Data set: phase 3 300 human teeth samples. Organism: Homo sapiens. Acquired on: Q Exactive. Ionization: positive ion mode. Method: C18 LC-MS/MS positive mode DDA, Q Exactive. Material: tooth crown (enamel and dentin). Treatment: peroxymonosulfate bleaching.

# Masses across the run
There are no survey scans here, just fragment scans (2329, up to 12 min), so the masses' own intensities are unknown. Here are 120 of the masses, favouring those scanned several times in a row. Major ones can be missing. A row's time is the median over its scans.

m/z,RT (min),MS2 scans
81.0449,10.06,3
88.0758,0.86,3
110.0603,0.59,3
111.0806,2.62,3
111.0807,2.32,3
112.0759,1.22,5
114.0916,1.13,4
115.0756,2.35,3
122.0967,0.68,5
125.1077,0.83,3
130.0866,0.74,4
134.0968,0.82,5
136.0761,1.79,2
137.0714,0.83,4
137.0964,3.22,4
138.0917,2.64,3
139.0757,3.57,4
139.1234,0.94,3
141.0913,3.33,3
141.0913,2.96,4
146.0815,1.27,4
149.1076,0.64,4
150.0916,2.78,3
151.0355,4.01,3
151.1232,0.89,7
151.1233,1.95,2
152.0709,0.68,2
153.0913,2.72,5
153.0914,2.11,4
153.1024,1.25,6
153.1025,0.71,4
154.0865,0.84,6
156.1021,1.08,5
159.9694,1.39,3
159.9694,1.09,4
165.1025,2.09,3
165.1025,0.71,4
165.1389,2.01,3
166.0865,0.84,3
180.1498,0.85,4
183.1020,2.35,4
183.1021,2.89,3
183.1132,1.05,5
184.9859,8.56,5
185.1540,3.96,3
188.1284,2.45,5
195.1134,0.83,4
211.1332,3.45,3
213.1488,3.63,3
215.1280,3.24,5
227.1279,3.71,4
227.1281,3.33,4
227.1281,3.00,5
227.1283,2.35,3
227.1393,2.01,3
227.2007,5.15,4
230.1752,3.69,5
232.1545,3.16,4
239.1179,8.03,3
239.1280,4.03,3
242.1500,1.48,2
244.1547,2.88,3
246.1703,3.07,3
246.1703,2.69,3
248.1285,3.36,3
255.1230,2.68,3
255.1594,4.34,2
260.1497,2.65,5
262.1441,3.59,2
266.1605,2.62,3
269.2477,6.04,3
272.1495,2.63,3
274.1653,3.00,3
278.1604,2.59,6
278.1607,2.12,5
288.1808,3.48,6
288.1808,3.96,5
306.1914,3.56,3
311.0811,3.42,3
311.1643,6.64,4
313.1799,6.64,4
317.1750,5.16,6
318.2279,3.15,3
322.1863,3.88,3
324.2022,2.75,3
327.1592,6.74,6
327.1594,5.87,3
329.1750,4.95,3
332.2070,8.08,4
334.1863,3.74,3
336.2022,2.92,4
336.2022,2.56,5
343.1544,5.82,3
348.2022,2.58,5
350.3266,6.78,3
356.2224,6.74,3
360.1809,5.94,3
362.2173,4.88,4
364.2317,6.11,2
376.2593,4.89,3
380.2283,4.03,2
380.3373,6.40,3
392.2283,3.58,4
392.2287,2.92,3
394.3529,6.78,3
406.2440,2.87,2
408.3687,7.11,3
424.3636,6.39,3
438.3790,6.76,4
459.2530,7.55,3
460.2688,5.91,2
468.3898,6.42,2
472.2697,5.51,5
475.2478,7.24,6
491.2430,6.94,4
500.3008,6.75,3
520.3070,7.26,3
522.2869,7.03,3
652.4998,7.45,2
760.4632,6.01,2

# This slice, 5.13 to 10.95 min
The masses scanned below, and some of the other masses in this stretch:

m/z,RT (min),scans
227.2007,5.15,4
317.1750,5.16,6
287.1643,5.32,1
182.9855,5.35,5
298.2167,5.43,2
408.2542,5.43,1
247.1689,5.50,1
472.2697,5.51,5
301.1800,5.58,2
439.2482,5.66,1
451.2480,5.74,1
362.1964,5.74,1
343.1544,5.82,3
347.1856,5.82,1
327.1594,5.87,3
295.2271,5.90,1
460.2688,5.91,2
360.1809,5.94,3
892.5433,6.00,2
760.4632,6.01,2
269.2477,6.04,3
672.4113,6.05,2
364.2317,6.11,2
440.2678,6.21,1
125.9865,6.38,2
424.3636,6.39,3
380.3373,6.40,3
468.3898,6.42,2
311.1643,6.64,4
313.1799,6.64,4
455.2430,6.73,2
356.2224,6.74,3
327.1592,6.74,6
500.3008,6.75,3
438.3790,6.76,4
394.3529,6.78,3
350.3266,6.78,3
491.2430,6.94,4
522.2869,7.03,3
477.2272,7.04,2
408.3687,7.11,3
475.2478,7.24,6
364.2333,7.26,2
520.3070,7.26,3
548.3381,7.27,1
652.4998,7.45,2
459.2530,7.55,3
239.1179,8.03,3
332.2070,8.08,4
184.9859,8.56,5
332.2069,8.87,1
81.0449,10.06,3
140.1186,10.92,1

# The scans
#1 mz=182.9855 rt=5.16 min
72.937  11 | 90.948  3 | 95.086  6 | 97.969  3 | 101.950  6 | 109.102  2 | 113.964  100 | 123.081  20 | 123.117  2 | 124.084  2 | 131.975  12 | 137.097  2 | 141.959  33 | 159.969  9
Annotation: Reads as inorganic or metal-containing ion.

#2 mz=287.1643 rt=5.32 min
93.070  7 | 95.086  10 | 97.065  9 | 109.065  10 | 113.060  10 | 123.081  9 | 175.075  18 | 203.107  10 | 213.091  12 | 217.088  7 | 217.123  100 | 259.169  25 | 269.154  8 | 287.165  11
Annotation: The ion is C18H23O3+.
Peaks:
287.165 C18H23O3+ precursor
269.154 C18H21O2+ (loss of H2O)
259.169 C17H23O2+ (loss of CO)
217.123 C14H17O2+ (loss of C4H6O)
213.091 C14H13O2+ (loss of C4H10O)
203.107 C13H15O2+ (loss of C5H8O)
175.075 C11H11O2+
113.060 C6H9O2+
109.065 C7H9O+
97.065 C6H9O+
95.086 C7H11+
93.070 C7H9+

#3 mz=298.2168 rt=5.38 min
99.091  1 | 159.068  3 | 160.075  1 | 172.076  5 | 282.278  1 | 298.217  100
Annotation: C20H28NO+; most likely C20H27NO as [M+H]+. No structure assigned. Class: Quinolines and derivatives.
Peaks:
298.217 C20H28NO+ precursor
172.076 C11H10NO+
160.075 C10H10NO+
159.068 C10H9NO+•

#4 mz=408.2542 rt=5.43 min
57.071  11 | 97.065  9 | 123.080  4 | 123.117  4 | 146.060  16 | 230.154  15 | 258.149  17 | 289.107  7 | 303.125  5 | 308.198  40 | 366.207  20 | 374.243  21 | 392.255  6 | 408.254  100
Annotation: Neutral losses: C3H6 to 366.207. Fragments with one fitting formula: 123.117 C9H15+, 97.065 C6H9O+, 57.071 C4H9+.

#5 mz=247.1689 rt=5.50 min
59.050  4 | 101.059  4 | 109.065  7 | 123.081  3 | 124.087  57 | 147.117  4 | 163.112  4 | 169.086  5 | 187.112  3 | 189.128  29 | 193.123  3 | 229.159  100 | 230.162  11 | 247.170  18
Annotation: Possibly a dimer of the ion at 124.087. Neutral losses: H2O to 229.159. Fragments with one fitting formula: 124.087 C6H10N3+, 109.065 C7H9O+.

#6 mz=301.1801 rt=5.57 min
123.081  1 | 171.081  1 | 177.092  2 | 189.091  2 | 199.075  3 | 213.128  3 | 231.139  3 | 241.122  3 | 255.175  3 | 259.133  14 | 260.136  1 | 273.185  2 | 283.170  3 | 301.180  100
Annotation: The ion is C19H25O3+. Class: Prenol lipids.
Peaks:
301.180 C19H25O3+ precursor
283.170 C19H23O2+ (loss of H2O)
273.185 C18H25O2+ (loss of CO)
259.133 C16H19O3+ (loss of C3H6)
255.175 C18H23O+ (loss of CH2O2)
241.122 C16H17O2+ (loss of C3H8O)
231.139 C15H19O2+ (loss of C4H6O)
213.128 C15H17O+ (loss of C4H8O2)
199.075 C13H11O2+
189.091 C12H13O2+
177.092 C11H13O2+
171.081 C12H11O+

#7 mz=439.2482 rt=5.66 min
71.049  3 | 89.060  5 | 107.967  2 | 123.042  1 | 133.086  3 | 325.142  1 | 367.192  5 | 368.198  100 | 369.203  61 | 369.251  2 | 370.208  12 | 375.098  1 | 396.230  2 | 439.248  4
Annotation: Best ion formula, uncertain: C27H35O5+. This scan alone may not settle the call.
Peaks:
439.248 C27H35O5+ precursor
368.198 C23H28O4+•
367.192 C23H27O4+ (loss of C4H8O)

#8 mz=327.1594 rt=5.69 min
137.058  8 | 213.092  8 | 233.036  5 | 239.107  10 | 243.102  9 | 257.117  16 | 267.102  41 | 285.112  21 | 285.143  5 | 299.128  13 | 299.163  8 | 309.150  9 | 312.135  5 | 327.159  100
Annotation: The ion is C20H23O4+.
Peaks:
327.159 C20H23O4+ precursor
312.135 C19H20O4+•
309.150 C20H21O3+ (loss of H2O)
299.128 C18H19O4+ (loss of C2H4)
285.112 C17H17O4+ (loss of C3H6)
267.102 C17H15O3+ (loss of C3H8O)
257.117 C16H17O3+ (loss of C4H6O)
243.102 C15H15O3+ (loss of C5H8O)
239.107 C16H15O2+ (loss of C4H8O2)
213.092 C14H13O2+

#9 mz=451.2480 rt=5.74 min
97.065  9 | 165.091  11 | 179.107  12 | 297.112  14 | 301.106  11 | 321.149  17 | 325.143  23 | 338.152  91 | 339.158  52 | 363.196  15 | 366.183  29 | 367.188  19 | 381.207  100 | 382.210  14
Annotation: Fragments with one fitting formula: 97.065 C6H9O+.

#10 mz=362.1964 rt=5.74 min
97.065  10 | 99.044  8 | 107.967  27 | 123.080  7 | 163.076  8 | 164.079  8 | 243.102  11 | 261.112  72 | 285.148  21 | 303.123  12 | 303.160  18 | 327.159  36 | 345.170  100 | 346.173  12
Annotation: C20H28NO5+; most likely C20H24O5 as [M+NH4]+. No structure assigned.
Peaks:
345.170 C20H25O5+ (loss of NH3)
327.159 C20H23O4+ (loss of H2O + NH3)
303.160 C18H23O4+ (loss of C2H5NO)
303.123 C17H19O5+ (loss of C3H9N)
285.148 C18H21O3+ (loss of C2H7NO2)
261.112 C15H17O4+
243.102 C15H15O3+
163.076 C10H11O2+
99.044 C5H7O2+
97.065 C6H9O+

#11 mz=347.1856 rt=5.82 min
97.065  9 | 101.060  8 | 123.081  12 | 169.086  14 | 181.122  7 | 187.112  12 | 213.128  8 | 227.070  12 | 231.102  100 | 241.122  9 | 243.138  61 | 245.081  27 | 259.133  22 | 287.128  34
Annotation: C20H27O5+; most likely C20H26O5 as [M+H]+. No structure assigned.
Peaks:
287.128 C17H19O4+ (loss of C3H8O)
259.133 C16H19O3+ (loss of C4H8O2)
245.081 C14H13O4+
243.138 C16H19O2+
241.122 C16H17O2+
231.102 C14H15O3+
213.128 C15H17O+
187.112 C13H15O+
181.122 C11H17O2+
169.086 C9H13O3+
101.060 C5H9O2+
97.065 C6H9O+

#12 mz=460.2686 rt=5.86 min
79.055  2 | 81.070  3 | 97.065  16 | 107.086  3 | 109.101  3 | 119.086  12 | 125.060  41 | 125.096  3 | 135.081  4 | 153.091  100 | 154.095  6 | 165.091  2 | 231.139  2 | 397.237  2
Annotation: Fragments with one fitting formula: 125.060 C7H9O2+, 119.086 C9H11+, 97.065 C6H9O+. Formula candidates: C26H38NO6+ 0.29.

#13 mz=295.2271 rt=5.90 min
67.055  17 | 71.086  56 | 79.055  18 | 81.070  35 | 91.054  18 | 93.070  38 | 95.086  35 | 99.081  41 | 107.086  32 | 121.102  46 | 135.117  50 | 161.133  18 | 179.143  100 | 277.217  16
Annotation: [M+H]+ of FA 18:3;O, C18H30O3; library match, given at the level the spectrum supports. Compound class: fatty acid.
Peaks:
277.217 C18H29O2+ (loss of H2O)
179.143 C12H19O+
161.133 C12H17+
135.117 C10H15+
121.102 C9H13+
107.086 C8H11+
99.081 C6H11O+
95.086 C7H11+
93.070 C7H9+
91.054 C7H7+
81.070 C6H9+
79.055 C6H7+
71.086 C5H11+
67.055 C5H7+

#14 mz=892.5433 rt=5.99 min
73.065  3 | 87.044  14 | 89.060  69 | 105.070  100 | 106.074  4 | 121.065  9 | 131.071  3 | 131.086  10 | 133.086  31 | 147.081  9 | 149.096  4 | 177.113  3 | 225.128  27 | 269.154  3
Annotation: C48H78NO14+; most likely C48H74O14 as [M+NH4]+. No structure assigned. Class: Benzene and substituted derivatives.
Peaks:
225.128 C16H17O+
149.096 C10H13O+
147.081 C10H11O+
131.086 C10H11+
121.065 C8H9O+
105.070 C8H9+
87.044 C4H7O2+

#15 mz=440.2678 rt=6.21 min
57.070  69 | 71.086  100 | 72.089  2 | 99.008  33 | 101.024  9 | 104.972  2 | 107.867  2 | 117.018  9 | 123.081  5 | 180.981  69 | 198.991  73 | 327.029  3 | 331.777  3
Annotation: C20H38O7S, seen as [M+NH4]+. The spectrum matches Docusate, CCCCC(CC)COC(=O)CC(C(=O)OCC(CC)CCCC)S(=O)(=O)O (MSI level 2). Belongs to Lipids and lipid-like molecules / Fatty Acyls.
Peaks:
198.991 C4H7O7S+
180.981 C4H5O6S+
117.018 C4H5O4+
101.024 C4H5O3+
99.008 C4H3O3+
71.086 C5H11+
57.070 C4H9+ (piece *CCCC)

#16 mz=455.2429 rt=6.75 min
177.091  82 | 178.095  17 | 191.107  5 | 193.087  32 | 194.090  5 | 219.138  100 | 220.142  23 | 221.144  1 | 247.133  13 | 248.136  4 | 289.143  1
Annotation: Best ion formula, uncertain: C27H35O6+.
Peaks:
247.133 C15H19O3+
219.138 C14H19O2+
193.087 C11H13O3+
191.107 C12H15O2+
177.091 C11H13O2+

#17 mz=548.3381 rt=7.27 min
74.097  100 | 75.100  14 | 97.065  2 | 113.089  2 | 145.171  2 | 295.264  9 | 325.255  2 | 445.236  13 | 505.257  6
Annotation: Formula candidates: C34H46NO5+ 0.62. If C34H46NO5+: fragment formulas: 445.236 C29H33O4+, 295.264 C19H35O2+, 74.097 C4H12N+.

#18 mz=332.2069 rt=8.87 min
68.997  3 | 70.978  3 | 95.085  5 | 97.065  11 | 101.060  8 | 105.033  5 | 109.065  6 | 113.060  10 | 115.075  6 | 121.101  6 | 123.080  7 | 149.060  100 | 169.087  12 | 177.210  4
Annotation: Formula only (level 4): ion C16H30NO6+; adduct uncertain.
Peaks:
169.087 C9H13O3+
149.060 C9H9O2+
121.101 C9H13+
115.075 C6H11O2+
113.060 C6H9O2+
109.065 C7H9O+
105.033 C7H5O+
101.060 C5H9O2+
97.065 C6H9O+
95.085 C7H11+

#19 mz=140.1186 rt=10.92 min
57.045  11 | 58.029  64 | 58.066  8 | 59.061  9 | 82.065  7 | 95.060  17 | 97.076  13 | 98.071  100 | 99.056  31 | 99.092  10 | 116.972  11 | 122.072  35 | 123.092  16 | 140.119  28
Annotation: The ion is C7H14N3+. This scan alone may not settle the call.
Peaks:
140.119 C7H14N3+ precursor
99.092 C5H11N2+ (loss of C2H3N)
98.071 C4H8N3+ (loss of C3H6)
97.076 C5H9N2+ (loss of C2H5N)
95.060 C5H7N2+ (loss of C2H7N)
82.065 C5H8N+ (loss of C2H6N2)
59.061 C2H7N2+ (loss of C5H7N)
58.066 C3H8N+ (loss of C4H6N2)
57.045 C2H5N2+ (loss of C5H9N)

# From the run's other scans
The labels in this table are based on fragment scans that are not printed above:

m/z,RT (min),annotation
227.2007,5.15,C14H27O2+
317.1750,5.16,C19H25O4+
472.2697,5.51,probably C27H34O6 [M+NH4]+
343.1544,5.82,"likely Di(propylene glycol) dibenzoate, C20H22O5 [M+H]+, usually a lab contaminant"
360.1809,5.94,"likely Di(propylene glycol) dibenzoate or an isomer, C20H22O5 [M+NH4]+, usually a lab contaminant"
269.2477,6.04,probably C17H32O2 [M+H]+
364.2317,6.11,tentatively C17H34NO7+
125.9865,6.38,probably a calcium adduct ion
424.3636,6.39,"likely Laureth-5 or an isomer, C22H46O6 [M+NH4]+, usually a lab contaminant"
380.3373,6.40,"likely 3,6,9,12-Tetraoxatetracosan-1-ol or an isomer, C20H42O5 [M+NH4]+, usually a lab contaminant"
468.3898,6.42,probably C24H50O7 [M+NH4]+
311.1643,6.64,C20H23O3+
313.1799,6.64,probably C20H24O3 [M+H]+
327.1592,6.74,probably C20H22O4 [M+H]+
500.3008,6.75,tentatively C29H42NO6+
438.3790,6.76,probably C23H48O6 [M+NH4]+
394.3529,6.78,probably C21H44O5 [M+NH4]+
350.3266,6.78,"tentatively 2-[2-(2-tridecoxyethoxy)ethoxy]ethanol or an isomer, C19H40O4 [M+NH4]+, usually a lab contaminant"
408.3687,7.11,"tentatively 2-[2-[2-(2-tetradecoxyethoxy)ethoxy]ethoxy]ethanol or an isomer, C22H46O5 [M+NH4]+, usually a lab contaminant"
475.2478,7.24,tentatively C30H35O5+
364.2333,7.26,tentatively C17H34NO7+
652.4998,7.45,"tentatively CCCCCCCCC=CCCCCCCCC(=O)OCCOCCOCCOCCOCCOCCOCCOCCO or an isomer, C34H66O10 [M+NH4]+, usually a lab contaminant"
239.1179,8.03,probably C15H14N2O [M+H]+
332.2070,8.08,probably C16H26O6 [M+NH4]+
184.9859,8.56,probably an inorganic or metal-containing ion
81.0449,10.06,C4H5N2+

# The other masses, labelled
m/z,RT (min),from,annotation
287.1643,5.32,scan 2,C18H23O3+
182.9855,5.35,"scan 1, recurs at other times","probably an inorganic or metal-containing ion (perhaps background, or a peak's tail)"
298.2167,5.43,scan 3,probably C20H27NO [M+H]+
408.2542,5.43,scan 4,unassigned
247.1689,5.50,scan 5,unassigned
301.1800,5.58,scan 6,C19H25O3+
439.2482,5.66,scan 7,tentatively C27H35O5+
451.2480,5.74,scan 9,unassigned
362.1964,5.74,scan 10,probably C20H24O5 [M+NH4]+
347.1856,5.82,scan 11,probably C20H26O5 [M+H]+
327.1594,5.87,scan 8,C20H23O4+
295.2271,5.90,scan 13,"putatively FA 18:3;O, C18H30O3 [M+H]+"
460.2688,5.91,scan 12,unassigned
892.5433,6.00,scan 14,"probably C48H74O14 [M+NH4]+, in a PEG-type series, so probably a contaminant"
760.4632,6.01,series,"likely a PEG-type polymer or detergent, one of a series 44.026 Da apart in neutral mass"
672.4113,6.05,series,"likely a PEG-type polymer or detergent, one of a series 44.026 Da apart in neutral mass"
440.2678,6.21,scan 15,"putatively Docusate, C20H38O7S [M+NH4]+, usually a lab contaminant"
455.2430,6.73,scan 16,tentatively C27H35O6+
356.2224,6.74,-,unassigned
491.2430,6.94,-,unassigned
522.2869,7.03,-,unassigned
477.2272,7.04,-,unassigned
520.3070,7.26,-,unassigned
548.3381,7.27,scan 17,unassigned
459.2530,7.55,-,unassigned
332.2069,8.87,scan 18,C16H30NO6+
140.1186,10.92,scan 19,probably C7H14N3+